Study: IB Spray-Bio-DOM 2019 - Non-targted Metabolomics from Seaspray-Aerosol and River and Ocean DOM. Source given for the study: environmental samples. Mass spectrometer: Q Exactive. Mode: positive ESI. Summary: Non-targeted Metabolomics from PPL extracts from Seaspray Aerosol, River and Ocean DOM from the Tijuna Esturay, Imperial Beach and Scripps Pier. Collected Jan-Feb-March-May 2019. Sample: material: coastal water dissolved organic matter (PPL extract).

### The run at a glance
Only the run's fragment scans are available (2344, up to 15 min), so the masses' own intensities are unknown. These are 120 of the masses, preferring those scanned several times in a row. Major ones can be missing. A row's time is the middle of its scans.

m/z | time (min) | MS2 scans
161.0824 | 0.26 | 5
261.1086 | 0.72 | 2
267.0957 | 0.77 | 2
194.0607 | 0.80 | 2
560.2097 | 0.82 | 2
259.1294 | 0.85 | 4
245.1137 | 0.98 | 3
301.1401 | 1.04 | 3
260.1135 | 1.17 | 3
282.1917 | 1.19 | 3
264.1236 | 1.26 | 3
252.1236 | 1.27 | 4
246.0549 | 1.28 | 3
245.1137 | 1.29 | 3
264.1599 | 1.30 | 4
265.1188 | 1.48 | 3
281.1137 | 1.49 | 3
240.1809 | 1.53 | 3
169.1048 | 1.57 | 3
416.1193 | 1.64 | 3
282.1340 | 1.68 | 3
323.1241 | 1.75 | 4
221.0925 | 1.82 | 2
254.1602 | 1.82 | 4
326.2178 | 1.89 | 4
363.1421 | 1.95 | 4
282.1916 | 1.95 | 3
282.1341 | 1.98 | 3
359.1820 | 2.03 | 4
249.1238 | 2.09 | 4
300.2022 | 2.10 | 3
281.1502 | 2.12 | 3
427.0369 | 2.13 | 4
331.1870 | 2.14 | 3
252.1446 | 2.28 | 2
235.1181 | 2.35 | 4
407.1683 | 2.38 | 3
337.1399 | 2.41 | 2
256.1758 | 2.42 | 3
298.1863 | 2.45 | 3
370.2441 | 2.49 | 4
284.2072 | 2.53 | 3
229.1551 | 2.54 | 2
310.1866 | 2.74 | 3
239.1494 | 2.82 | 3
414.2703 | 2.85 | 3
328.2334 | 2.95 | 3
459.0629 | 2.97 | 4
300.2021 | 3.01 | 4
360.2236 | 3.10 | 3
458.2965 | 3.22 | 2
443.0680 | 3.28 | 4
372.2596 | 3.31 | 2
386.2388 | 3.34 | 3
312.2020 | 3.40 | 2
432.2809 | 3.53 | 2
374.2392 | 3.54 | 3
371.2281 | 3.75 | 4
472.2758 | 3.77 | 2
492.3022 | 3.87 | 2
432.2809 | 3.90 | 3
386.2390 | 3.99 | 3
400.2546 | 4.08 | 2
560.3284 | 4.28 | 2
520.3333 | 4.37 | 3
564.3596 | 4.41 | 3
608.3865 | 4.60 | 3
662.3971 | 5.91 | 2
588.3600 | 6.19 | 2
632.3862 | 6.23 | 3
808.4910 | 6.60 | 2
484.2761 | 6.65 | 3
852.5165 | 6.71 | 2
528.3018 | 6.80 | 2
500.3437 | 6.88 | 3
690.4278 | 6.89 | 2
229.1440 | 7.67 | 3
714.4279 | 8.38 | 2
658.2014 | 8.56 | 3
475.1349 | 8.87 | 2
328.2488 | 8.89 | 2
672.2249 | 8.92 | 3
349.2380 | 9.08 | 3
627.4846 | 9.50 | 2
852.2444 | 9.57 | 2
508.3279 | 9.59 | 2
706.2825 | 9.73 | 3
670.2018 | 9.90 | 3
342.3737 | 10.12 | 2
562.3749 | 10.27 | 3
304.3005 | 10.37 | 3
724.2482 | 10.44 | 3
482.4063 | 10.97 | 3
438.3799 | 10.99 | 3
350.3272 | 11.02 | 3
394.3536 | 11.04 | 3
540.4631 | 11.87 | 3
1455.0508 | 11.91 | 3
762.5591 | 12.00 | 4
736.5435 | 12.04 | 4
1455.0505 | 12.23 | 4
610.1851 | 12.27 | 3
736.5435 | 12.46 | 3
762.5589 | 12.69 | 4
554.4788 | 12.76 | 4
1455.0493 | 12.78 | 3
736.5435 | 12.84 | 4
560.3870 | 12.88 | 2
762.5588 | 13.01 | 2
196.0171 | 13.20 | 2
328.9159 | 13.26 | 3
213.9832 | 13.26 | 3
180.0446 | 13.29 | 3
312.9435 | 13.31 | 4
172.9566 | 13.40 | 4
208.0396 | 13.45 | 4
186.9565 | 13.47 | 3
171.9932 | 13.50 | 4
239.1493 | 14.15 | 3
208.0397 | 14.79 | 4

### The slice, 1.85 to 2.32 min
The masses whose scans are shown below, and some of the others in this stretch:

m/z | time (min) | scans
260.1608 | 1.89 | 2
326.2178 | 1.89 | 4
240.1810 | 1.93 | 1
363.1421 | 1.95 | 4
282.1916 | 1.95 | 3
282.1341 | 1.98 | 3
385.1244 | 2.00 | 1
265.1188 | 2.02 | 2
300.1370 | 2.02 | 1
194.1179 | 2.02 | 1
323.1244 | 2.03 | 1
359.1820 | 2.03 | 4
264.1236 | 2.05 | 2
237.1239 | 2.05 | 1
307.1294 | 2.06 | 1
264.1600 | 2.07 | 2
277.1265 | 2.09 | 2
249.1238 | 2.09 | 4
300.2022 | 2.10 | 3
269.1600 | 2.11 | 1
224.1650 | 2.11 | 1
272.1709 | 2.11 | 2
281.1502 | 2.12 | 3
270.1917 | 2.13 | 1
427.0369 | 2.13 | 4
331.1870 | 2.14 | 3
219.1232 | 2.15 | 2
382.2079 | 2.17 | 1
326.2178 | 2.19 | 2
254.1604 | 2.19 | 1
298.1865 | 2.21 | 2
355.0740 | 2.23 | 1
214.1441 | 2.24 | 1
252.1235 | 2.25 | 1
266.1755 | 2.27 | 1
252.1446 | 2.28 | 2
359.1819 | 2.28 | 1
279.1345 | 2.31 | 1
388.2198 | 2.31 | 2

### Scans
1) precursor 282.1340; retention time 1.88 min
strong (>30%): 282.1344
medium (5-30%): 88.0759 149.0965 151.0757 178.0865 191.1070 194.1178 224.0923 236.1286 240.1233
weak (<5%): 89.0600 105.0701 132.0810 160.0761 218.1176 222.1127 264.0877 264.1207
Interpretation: Ion C14H20NO5+, likely [M+H]+ of C14H19NO5; structure open. Estimated probability 0.94. Class: Carboxylic acids and derivatives.
Ranked candidates for C14H19NO5 [M+H]+: CC(=O)C=CC=C(C)C1CNC(C(=O)O)C1CC(=O)O (in silico): 22%; something else: 78%
Peak formulas, by exact mass: 282.1344 C14H20NO5+ precursor; 240.1233 C12H18NO4+ (C2H2O lost); 236.1286 C13H18NO3+ (CH2O2 lost); 224.0923 C11H14NO4+ (C3H6O lost); 222.1127 C12H16NO3+ (C2H4O2 lost); 218.1176 C13H16NO2+ (CH2O2 + H2O lost); 194.1178 C11H16NO2+ (C3H4O3 lost); 191.1070 C12H15O2+ (C2H5NO3 lost); 178.0865 C10H12NO2+; 160.0761 C10H10NO+; 151.0757 C9H11O2+; 149.0965 C10H13O+; 132.0810 C9H10N+; 105.0701 C8H9+; 89.0600 C4H9O2+; 88.0759 C4H10NO+

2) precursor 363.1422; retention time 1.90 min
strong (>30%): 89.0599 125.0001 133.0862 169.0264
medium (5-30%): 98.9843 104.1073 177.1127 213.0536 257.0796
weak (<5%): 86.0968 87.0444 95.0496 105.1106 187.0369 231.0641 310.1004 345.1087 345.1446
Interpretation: [M+H]+ of C12H27O10P; best candidate, uncertain: hexaethylene glycol monophosphate, O=P(O)(O)OCCOCCOCCOCCOCCOCCO. Estimated probability 0.65. Class: Organic phosphoric acids and derivatives.
Ranked candidates for C12H27O10P [M+H]+: hexaethylene glycol monophosphate, O=P(O)(O)OCCOCCOCCOCCOCCOCCO: 65%; bis[2-[2-(2-hydroxyethoxy)ethoxy]ethyl] hydrogen phosphate, O=P(O)(OCCOCCOCCO)OCCOCCOCCO: 11%; something else: 24%
Peak formulas, by exact mass: 257.0796 C8H18O7P+; 231.0641 C6H16O7P+; 213.0536 C6H14O6P+; 177.1127 C8H17O4+; 169.0264 C4H10O5P+; 125.0001 C2H6O4P+; 98.9843 H4O4P+; 89.0599 C4H9O2+; 87.0444 C4H7O2+

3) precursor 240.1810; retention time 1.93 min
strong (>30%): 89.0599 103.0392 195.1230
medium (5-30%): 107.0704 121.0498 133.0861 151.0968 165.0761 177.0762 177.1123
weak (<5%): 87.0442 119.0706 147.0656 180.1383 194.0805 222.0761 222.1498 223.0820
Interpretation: Ion C10H26NO5+, likely [M+NH4]+ of C10H22O5; structure open. Estimated probability 0.81.
Peak formulas, by exact mass: 195.1230 C8H19O5+ (C2H7N lost); 177.1123 C8H17O4+; 151.0968 C6H15O4+ (C4H11NO lost); 121.0498 C4H9O4+; 107.0704 C4H11O3+; 103.0392 C4H7O3+; 89.0599 C4H9O2+

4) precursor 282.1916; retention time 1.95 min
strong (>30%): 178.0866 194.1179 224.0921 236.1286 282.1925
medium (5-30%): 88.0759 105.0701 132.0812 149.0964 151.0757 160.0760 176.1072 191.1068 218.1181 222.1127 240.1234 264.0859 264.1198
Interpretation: Ion C12H28NO6+, likely [M+H]+ of C12H27NO6; structure open.

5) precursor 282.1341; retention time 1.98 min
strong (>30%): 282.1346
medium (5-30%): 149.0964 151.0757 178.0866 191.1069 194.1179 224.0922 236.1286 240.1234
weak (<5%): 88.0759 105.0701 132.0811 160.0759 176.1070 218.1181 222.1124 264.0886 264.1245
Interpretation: Ion C14H20NO5+, likely [M+H]+ of C14H19NO5; structure open. Estimated probability 0.96. Class: Carboxylic acids and derivatives.
Ranked candidates for C14H19NO5 [M+H]+: CC(=O)C=CC=C(C)C1CNC(C(=O)O)C1CC(=O)O (in silico): 22%; something else: 78%
Peak formulas, by exact mass: 282.1346 C14H20NO5+ precursor; 264.1245 C14H18NO4+ (H2O lost); 240.1234 C12H18NO4+ (C2H2O lost); 236.1286 C13H18NO3+ (CH2O2 lost); 224.0922 C11H14NO4+ (C3H6O lost); 222.1124 C12H16NO3+ (C2H4O2 lost); 218.1181 C13H16NO2+ (CH2O2 + H2O lost); 194.1179 C11H16NO2+ (C3H4O3 lost); 191.1069 C12H15O2+ (C2H5NO3 lost); 178.0866 C10H12NO2+; 176.1070 C11H14NO+; 160.0759 C10H10NO+; 151.0757 C9H11O2+; 149.0964 C10H13O+; 132.0811 C9H10N+; 105.0701 C8H9+; 88.0759 C4H10NO+

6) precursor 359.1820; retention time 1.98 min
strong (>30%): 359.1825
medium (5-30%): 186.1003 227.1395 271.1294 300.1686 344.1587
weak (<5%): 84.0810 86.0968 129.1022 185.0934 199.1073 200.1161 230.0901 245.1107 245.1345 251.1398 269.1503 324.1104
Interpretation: Ion C16H27N2O7+, likely [M+H]+ of C16H26N2O7; structure open. Estimated probability 0.75. Class: Carboxylic acids and derivatives.
Peak formulas, by exact mass: 359.1825 C16H27N2O7+ precursor; 344.1587 C15H24N2O7+•; 300.1686 C14H24N2O5+•; 271.1294 C12H19N2O5+ (C4H8O2 lost); 227.1395 C11H19N2O3+; 199.1073 C9H15N2O3+; 185.0934 C8H13N2O3+; 129.1022 C6H13N2O+; 86.0968 C5H12N+

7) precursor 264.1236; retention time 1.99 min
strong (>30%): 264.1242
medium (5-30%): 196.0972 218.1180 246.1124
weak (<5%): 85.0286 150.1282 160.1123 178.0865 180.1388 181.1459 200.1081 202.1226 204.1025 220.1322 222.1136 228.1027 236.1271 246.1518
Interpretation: Ion C14H18NO4+, likely [M+H]+ of C14H17NO4; structure open. Estimated probability 0.71.
Peak formulas, by exact mass: 264.1242 C14H18NO4+ precursor; 246.1124 C14H16NO3+ (H2O lost); 228.1027 C14H14NO2+ (2 H2O lost); 222.1136 C12H16NO3+ (C2H2O lost); 218.1180 C13H16NO2+ (CH2O2 lost); 204.1025 C12H14NO2+ (C2H4O2 lost); 202.1226 C13H16NO+ (CH2O3 lost); 200.1081 C13H14NO+ (CH2O2 + H2O lost); 196.0972 C10H14NO3+ (C4H4O lost); 180.1388 C11H18NO+ (C3O3 lost); 178.0865 C10H12NO2+ (C4H6O2 lost); 160.1123 C11H14N+; 150.1282 C10H16N+; 85.0286 C4H5O2+

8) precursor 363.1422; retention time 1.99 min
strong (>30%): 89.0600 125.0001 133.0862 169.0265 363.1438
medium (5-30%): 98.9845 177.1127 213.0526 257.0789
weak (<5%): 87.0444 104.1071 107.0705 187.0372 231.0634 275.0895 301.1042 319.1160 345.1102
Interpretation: [M+H]+ of C12H27O10P; best candidate, uncertain: hexaethylene glycol monophosphate, O=P(O)(O)OCCOCCOCCOCCOCCOCCO. Estimated probability 0.65. Class: Organic phosphoric acids and derivatives.
Ranked candidates for C12H27O10P [M+H]+: hexaethylene glycol monophosphate, O=P(O)(O)OCCOCCOCCOCCOCCOCCO: 65%; bis[2-[2-(2-hydroxyethoxy)ethoxy]ethyl] hydrogen phosphate, O=P(O)(OCCOCCOCCO)OCCOCCOCCO: 11%; something else: 24%
Peak formulas, by exact mass: 363.1438 C12H28O10P+ precursor; 257.0789 C8H18O7P+; 213.0526 C6H14O6P+; 177.1127 C8H17O4+; 169.0265 C4H10O5P+; 125.0001 C2H6O4P+; 98.9845 H4O4P+; 89.0600 C4H9O2+

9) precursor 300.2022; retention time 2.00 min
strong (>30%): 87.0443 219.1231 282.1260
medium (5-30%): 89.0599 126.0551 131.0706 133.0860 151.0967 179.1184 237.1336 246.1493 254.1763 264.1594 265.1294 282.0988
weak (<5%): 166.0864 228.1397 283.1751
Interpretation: Ion C12H30NO7+, likely [M+NH4]+ of C12H26O7; structure open. Estimated probability 0.94.
Peak formulas, by exact mass: 283.1751 C12H27O7+ (NH3 lost); 237.1336 C10H21O6+; 219.1231 C10H19O5+; 151.0967 C6H15O4+; 131.0706 C6H11O3+; 89.0599 C4H9O2+; 87.0443 C4H7O2+

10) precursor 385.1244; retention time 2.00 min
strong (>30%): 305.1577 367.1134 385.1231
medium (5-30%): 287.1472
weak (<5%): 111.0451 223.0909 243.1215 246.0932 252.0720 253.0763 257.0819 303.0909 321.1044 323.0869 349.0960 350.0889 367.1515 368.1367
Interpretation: Comes out with scan 2, and together they fit one molecule, C12H27O10P, as [M+H]+ there and [M+Na]+ here. [M+Na]+ of C12H27O10P, probably hexaethylene glycol monophosphate, O=P(O)(O)OCCOCCOCCOCCOCCOCCO. Estimated probability 0.71. Class: Organic phosphoric acids and derivatives.
Ranked candidates for C12H27O10P [M+Na]+: hexaethylene glycol monophosphate, O=P(O)(O)OCCOCCOCCOCCOCCOCCO: 71%; something else: 29%
Peak formulas, by exact mass: 385.1231 C12H27NaO10P+ precursor; 367.1134 C12H25NaO9P+ (H2O lost); 305.1577 C12H26NaO7+ (HPO3 lost); 287.1472 C12H24NaO6+ (H3PO4 lost)

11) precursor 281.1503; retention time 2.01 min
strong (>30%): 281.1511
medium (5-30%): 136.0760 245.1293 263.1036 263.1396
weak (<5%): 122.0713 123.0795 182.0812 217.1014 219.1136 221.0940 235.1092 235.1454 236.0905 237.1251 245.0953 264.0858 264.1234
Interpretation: Elutes with scan 7, and the two masses fit one molecule, C14H17NO4, as [M+H]+ there and [M+NH4]+ here. The ion is then C14H21N2O4+.
Peak formulas, by exact mass: 281.1511 C14H21N2O4+ precursor; 264.1234 C14H18NO4+ (NH3 lost); 263.1396 C14H19N2O3+ (H2O lost); 245.1293 C14H17N2O2+ (2 H2O lost); 235.1454 C13H19N2O2+ (CH2O2 lost); 235.1092 C12H15N2O3+ (C2H6O lost); 219.1136 C12H15N2O2+ (C2H6O2 lost); 182.0812 C9H12NO3+ (C5H9NO lost); 136.0760 C8H10NO+

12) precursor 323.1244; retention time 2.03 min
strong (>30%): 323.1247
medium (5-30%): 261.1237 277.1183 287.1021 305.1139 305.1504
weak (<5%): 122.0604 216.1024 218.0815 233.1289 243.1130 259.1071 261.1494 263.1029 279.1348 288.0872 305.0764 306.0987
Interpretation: The ion is C15H19N2O6+. Estimated probability 0.99.
Peak formulas, by exact mass: 323.1247 C15H19N2O6+ precursor; 306.0987 C15H16NO6+ (NH3 lost); 305.1139 C15H17N2O5+ (H2O lost); 288.0872 C15H14NO5+ (H2O + NH3 lost); 279.1348 C14H19N2O4+ (CO2 lost); 277.1183 C14H17N2O4+ (CH2O2 lost); 263.1029 C13H15N2O4+ (C2H4O2 lost); 261.1237 C14H17N2O3+ (CH2O3 lost); 243.1130 C14H15N2O2+ (CH4O4 lost); 233.1289 C13H17N2O2+ (C2H2O4 lost); 218.0815 C12H12NO3+; 216.1024 C13H14NO2+; 122.0604 C7H8NO+

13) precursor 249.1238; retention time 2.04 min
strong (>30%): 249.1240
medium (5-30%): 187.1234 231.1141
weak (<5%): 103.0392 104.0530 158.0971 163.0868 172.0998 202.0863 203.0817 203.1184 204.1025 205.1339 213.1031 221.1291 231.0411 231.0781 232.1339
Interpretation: Ion C13H17N2O3+, likely [M+H]+ of C13H16N2O3; structure open. Estimated probability 0.87.
Peak formulas, by exact mass: 249.1240 C13H17N2O3+ precursor; 231.1141 C13H15N2O2+ (H2O lost); 221.1291 C12H17N2O2+ (CO lost); 213.1031 C13H13N2O+ (2 H2O lost); 205.1339 C12H17N2O+ (CO2 lost); 204.1025 C12H14NO2+ (CH3NO lost); 203.1184 C12H15N2O+ (CH2O2 lost); 203.0817 C11H11N2O2+ (C2H6O lost); 202.0863 C12H12NO2+ (CH5NO lost); 187.1234 C12H15N2+ (CH2O3 lost); 172.0998 C11H12N2+•; 163.0868 C9H11N2O+ (C4H6O2 lost); 158.0971 C11H12N+ (C2H5NO3 lost); 103.0392 C4H7O3+

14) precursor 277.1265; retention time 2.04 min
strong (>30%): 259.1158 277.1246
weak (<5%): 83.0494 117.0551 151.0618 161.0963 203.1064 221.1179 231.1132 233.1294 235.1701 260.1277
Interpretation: Precursor loses H2O to 259.1158. Candidate ion formulas, none certain: C16H21O2S+, score 0.75. Top candidate: [M+H]+ of C16H20O2S.

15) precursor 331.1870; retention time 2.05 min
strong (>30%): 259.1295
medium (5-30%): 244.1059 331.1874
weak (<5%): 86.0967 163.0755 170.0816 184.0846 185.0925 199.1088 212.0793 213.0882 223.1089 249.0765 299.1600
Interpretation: Tentative composition C15H27N2O6+. Another ion of the same compound would help confirm this. Estimated probability 0.58.
Peak formulas, by exact mass: 331.1874 C15H27N2O6+ precursor; 259.1295 C11H19N2O5+ (C4H8O lost); 244.1059 C10H16N2O5+•; 86.0967 C5H12N+

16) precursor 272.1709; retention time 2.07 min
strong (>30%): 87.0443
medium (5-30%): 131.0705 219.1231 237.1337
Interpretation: Ion C10H26NO7+, likely [M+NH4]+ of C10H22O7; structure open. Estimated probability 0.83.
Peak formulas, by exact mass: 237.1337 C10H21O6+ (H2O + NH3 lost); 219.1231 C10H19O5+ (2 H2O + NH3 lost); 131.0705 C6H11O3+; 87.0443 C4H7O2+

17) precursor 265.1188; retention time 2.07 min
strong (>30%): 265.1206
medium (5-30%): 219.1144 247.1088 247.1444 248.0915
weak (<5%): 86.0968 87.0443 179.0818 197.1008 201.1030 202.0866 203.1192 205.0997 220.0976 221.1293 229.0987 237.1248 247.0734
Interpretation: Precursor loses NH3 to 248.0915, H2O to 247.1088, 2 H2O to 229.0987, CH2O2 to 219.1144. Small ions: 87.0443 C4H7O2+, 86.0968 C5H12N+.

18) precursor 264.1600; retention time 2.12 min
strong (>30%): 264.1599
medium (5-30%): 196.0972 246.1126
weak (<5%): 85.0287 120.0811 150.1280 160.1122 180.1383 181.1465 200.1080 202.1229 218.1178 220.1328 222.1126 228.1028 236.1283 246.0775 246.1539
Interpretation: Tentative composition C15H22NO3+. A better scan would help confirm this. Estimated probability 0.87.
Peak formulas, by exact mass: 264.1599 C15H22NO3+ precursor; 236.1283 C13H18NO3+ (C2H4 lost); 222.1126 C12H16NO3+ (C3H6 lost); 220.1328 C13H18NO2+ (C2H4O lost); 218.1178 C13H16NO2+ (C2H6O lost); 202.1229 C13H16NO+ (C2H6O2 lost); 200.1080 C13H14NO+; 196.0972 C10H14NO3+ (C5H8 lost); 180.1383 C11H18NO+ (C4H4O2 lost); 160.1122 C11H14N+; 150.1280 C10H16N+; 120.0811 C8H10N+; 85.0287 C4H5O2+

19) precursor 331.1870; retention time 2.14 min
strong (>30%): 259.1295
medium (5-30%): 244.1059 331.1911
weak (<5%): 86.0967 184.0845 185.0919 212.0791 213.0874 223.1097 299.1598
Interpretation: Candidate ion formulas, none certain: C15H27N2O6+, score 0.77. Top candidate: [M+H]+ of C15H26N2O6.

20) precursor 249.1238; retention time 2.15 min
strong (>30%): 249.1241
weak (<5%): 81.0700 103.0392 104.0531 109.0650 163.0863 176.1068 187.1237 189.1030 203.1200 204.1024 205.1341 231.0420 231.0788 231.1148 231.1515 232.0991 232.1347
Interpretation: The ion is C13H17N2O3+. A better scan would help confirm this. Estimated probability 0.98.
Peak formulas, by exact mass: 249.1241 C13H17N2O3+ precursor; 205.1341 C12H17N2O+ (CO2 lost); 204.1024 C12H14NO2+ (CH3NO lost); 189.1030 C11H13N2O+ (C2H4O2 lost); 187.1237 C12H15N2+ (CH2O3 lost); 176.1068 C11H14NO+ (C2H3NO2 lost); 163.0863 C9H11N2O+ (C4H6O2 lost); 109.0650 C7H9O+; 103.0392 C4H7O3+; 81.0700 C6H9+

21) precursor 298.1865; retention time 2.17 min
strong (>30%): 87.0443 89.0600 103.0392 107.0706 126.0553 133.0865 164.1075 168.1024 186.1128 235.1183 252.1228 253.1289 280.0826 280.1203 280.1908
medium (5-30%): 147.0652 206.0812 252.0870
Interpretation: Tentative composition C12H28NO7+. Estimated probability 0.75.
Peak formulas, by exact mass: 253.1289 C10H21O7+ (C2H7N lost); 235.1183 C10H19O6+; 186.1128 C9H16NO3+; 168.1024 C9H14NO2+; 164.1075 C10H14NO+; 147.0652 C6H11O4+; 107.0706 C4H11O3+; 103.0392 C4H7O3+; 89.0600 C4H9O2+; 87.0443 C4H7O2+

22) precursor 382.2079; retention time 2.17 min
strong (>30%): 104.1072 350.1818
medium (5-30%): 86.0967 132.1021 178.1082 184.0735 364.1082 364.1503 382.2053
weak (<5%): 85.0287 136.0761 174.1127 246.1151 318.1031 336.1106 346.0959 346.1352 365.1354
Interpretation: Precursor loses CH4O to 350.1818. Candidate ion formulas, none certain: C16H32NO9+, score 0.73. If C16H32NO9+: fragment formulas: 350.1818 C15H28NO8+, 178.1082 C7H16NO4+.

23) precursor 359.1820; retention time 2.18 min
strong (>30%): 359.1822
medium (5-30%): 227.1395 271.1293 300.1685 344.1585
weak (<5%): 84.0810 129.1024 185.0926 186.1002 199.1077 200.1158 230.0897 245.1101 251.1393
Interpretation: Ion C16H27N2O7+, likely [M+H]+ of C16H26N2O7; structure open. Estimated probability 0.75. Class: Carboxylic acids and derivatives.
Peak formulas, by exact mass: 359.1822 C16H27N2O7+ precursor; 344.1585 C15H24N2O7+•; 300.1685 C14H24N2O5+•; 271.1293 C12H19N2O5+ (C4H8O2 lost); 251.1393 C13H19N2O3+; 227.1395 C11H19N2O3+; 199.1077 C9H15N2O3+; 185.0926 C8H13N2O3+; 129.1024 C6H13N2O+; 84.0810 C5H10N+

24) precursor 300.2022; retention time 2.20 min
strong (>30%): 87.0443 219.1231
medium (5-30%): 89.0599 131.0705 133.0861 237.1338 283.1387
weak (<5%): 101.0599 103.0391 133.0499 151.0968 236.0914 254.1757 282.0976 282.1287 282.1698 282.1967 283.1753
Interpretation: [M+NH4]+ of C12H26O7; a weak lead is Hexaethylene glycol, OCCOCCOCCOCCOCCOCCO or something close to it. Estimated probability 0.59.
Ranked candidates for C12H26O7 [M+NH4]+: Hexaethylene glycol, OCCOCCOCCOCCOCCOCCO: 30%; something else: 70%
Peak formulas, by exact mass: 237.1338 C10H21O6+; 219.1231 C10H19O5+; 131.0705 C6H11O3+; 89.0599 C4H9O2+; 87.0443 C4H7O2+

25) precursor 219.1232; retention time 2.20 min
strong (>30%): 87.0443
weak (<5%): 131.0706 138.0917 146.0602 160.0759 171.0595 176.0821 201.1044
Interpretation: Comes out with scan 16, and together they fit one molecule, C10H22O7, as [M+NH4]+ there and [M+H-2H2O]+ here. That would make the ion C10H19O5+.
Peak formulas, by exact mass: 87.0443 C4H7O2+

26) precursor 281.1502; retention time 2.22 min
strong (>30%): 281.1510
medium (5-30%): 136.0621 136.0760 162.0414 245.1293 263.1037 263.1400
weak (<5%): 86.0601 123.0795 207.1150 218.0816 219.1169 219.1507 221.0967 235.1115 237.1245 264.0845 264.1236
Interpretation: This mass peaks at the same time as that of scan 7, and together they fit one molecule, C14H17NO4, as [M+H]+ there and [M+NH4]+ here. So this ion is probably C14H21N2O4+.
Peak formulas, by exact mass: 281.1510 C14H21N2O4+ precursor; 264.1236 C14H18NO4+ (NH3 lost); 263.1400 C14H19N2O3+ (H2O lost); 245.1293 C14H17N2O2+ (2 H2O lost); 237.1245 C12H17N2O3+ (C2H4O lost); 218.0816 C12H12NO3+; 136.0760 C8H10NO+; 86.0601 C4H8NO+

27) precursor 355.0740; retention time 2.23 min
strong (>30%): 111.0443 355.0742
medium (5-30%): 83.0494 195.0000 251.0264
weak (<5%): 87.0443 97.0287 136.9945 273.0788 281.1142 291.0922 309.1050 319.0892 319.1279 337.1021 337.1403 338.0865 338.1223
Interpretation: Candidate ion formulas, none certain: C19H16O5P+, score 0.58; C20H16ClO4+, score 0.28. If C19H16O5P+: fragments: 111.0443 C6H7O2+, 83.0494 C5H7O+.

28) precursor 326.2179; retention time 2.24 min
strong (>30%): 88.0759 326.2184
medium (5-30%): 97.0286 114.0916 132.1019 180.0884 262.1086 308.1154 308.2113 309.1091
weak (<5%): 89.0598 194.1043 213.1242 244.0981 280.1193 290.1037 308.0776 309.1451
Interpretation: Ion C14H32NO7+, likely [M+H]+ of C14H31NO7; structure open. Estimated probability 0.96.
Ranked candidates for C14H31NO7 [M+H]+: NCCOCCOCCOCCOCCOCCOCCO: 10%; OCCNCCOCCOCCOCCOCCOCCO: 9%; something else: 81%
Peak formulas, by exact mass: 326.2184 C14H32NO7+ precursor; 132.1019 C6H14NO2+; 114.0916 C6H12NO+; 97.0286 C5H5O2+; 88.0759 C4H10NO+

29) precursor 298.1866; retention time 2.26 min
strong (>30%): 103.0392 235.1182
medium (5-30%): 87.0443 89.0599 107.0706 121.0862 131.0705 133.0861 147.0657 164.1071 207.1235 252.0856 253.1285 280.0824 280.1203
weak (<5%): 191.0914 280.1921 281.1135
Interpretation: Ion C12H28NO7+, likely [M+NH4]+ of C12H24O7; structure open. Estimated probability 0.86.
Peak formulas, by exact mass: 253.1285 C10H21O7+ (C2H7N lost); 235.1182 C10H19O6+; 207.1235 C9H19O5+ (C3H9NO2 lost); 164.1071 C10H14NO+; 147.0657 C6H11O4+; 131.0705 C6H11O3+; 121.0862 C5H13O3+; 107.0706 C4H11O3+; 103.0392 C4H7O3+; 89.0599 C4H9O2+; 87.0443 C4H7O2+

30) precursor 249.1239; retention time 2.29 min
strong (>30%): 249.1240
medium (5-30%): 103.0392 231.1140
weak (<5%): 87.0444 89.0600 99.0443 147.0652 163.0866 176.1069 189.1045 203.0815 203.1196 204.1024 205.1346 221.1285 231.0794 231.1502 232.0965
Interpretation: The ion is C13H17N2O3+. Estimated probability 0.93.
Ranked candidates: Jenamidine C, CCC=C(CO)C1=CC(=O)N2CCCC(=O)C2(O)N1 as [M+H-H2O]+: 6%; jenamidine B, CC(=CC(C)O)C1=CC(=O)N2CCCC(=O)C2(O)N1 as [M+H-H2O]+: 6%; CC1=C(N2CC2)C(=O)C(CCO)=C(N2CC2)C1=O as [M+H]+: 5%; Cc1c(N)c(O)c2c(C)c3n(c2c1O)CCC3O as [M+H]+: 5%; Cc1ncc(CO)c2c1OC1(C)CC2CC(=O)N1 as [M+H]+: 5%; something else: 73%
Peak formulas, by exact mass: 249.1240 C13H17N2O3+ precursor; 232.0965 C13H14NO3+ (NH3 lost); 231.1140 C13H15N2O2+ (H2O lost); 221.1285 C12H17N2O2+ (CO lost); 205.1346 C12H17N2O+ (CO2 lost); 204.1024 C12H14NO2+ (CH3NO lost); 203.0815 C11H11N2O2+ (C2H6O lost); 176.1069 C11H14NO+ (C2H3NO2 lost); 163.0866 C9H11N2O+ (C4H6O2 lost); 103.0392 C4H7O3+; 99.0443 C5H7O2+; 87.0444 C4H7O2+

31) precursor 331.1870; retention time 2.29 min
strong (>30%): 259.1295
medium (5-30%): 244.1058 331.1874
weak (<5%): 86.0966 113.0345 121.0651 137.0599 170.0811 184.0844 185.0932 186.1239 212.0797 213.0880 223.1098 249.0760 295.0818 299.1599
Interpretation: Candidate ion formulas, none certain: C15H27N2O6+, score 0.73. Top candidate: [M+H]+ of C15H26N2O6.

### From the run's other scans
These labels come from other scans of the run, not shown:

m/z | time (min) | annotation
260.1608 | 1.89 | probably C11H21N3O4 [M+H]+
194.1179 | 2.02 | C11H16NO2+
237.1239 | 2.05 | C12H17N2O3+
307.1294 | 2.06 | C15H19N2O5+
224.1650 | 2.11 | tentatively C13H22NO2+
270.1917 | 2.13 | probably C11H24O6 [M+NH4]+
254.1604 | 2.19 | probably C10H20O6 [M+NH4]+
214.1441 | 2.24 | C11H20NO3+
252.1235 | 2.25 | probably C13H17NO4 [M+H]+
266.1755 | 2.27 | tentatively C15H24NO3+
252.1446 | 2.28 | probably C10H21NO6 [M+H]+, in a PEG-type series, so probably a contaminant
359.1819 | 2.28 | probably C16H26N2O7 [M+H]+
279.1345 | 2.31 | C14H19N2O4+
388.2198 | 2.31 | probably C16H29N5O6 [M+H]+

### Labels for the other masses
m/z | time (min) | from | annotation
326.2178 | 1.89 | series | probably an ethoxylated polymer, in a series 44.026 Da apart in neutral mass
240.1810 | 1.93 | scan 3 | probably C10H22O5 [M+NH4]+
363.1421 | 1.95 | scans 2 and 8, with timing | probably [M+H]+ of the molecule that gives 385.1244 (likely hexaethylene glycol monophosphate), usually a lab contaminant
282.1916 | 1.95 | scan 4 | probably C12H27NO6 [M+H]+, in a PEG-type series, so probably a contaminant
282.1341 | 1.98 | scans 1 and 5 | probably C14H19NO5 [M+H]+
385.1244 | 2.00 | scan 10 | likely hexaethylene glycol monophosphate, C12H27O10P [M+Na]+, usually a lab contaminant
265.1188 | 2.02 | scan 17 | unlabelled
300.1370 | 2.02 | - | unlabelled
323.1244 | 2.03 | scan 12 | C15H19N2O6+
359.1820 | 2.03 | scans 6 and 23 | probably C16H26N2O7 [M+H]+
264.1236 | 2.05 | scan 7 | probably C14H17NO4 [M+H]+
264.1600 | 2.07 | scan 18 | tentatively C15H22NO3+
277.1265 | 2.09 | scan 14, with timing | probably [M+Na]+ of the molecule that gives 272.1709 (C10H22O7)
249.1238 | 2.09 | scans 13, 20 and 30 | probably C13H16N2O3 [M+H]+
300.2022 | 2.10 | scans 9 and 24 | tentatively Hexaethylene glycol or an isomer, C12H26O7 [M+NH4]+, usually a lab contaminant
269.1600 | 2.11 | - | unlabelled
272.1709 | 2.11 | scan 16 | probably C10H22O7 [M+NH4]+
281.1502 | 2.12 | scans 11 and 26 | C14H21N2O4+
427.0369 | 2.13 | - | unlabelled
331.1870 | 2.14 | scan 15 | tentatively C15H27N2O6+
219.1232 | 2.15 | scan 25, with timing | probably [M+H-2H2O]+ of the molecule that gives 272.1709 (C10H22O7)
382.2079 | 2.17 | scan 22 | unlabelled
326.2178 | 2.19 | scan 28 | probably C14H31NO7 [M+H]+, in a PEG-type series, so probably a contaminant
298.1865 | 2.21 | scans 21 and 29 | probably C12H24O7 [M+NH4]+
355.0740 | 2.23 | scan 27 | unlabelled

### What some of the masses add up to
- At 2.00 min, 2 masses probably come from one molecule, likely hexaethylene glycol monophosphate (C12H27O10P), usually a lab contaminant: 385.1244 [M+Na]+ and 363.1421 [M+H]+.
- At 2.11 min, 3 masses probably come from one molecule, C10H22O7: 272.1709 [M+NH4]+, 277.1265 [M+Na]+ and 219.1232 [M+H-2H2O]+.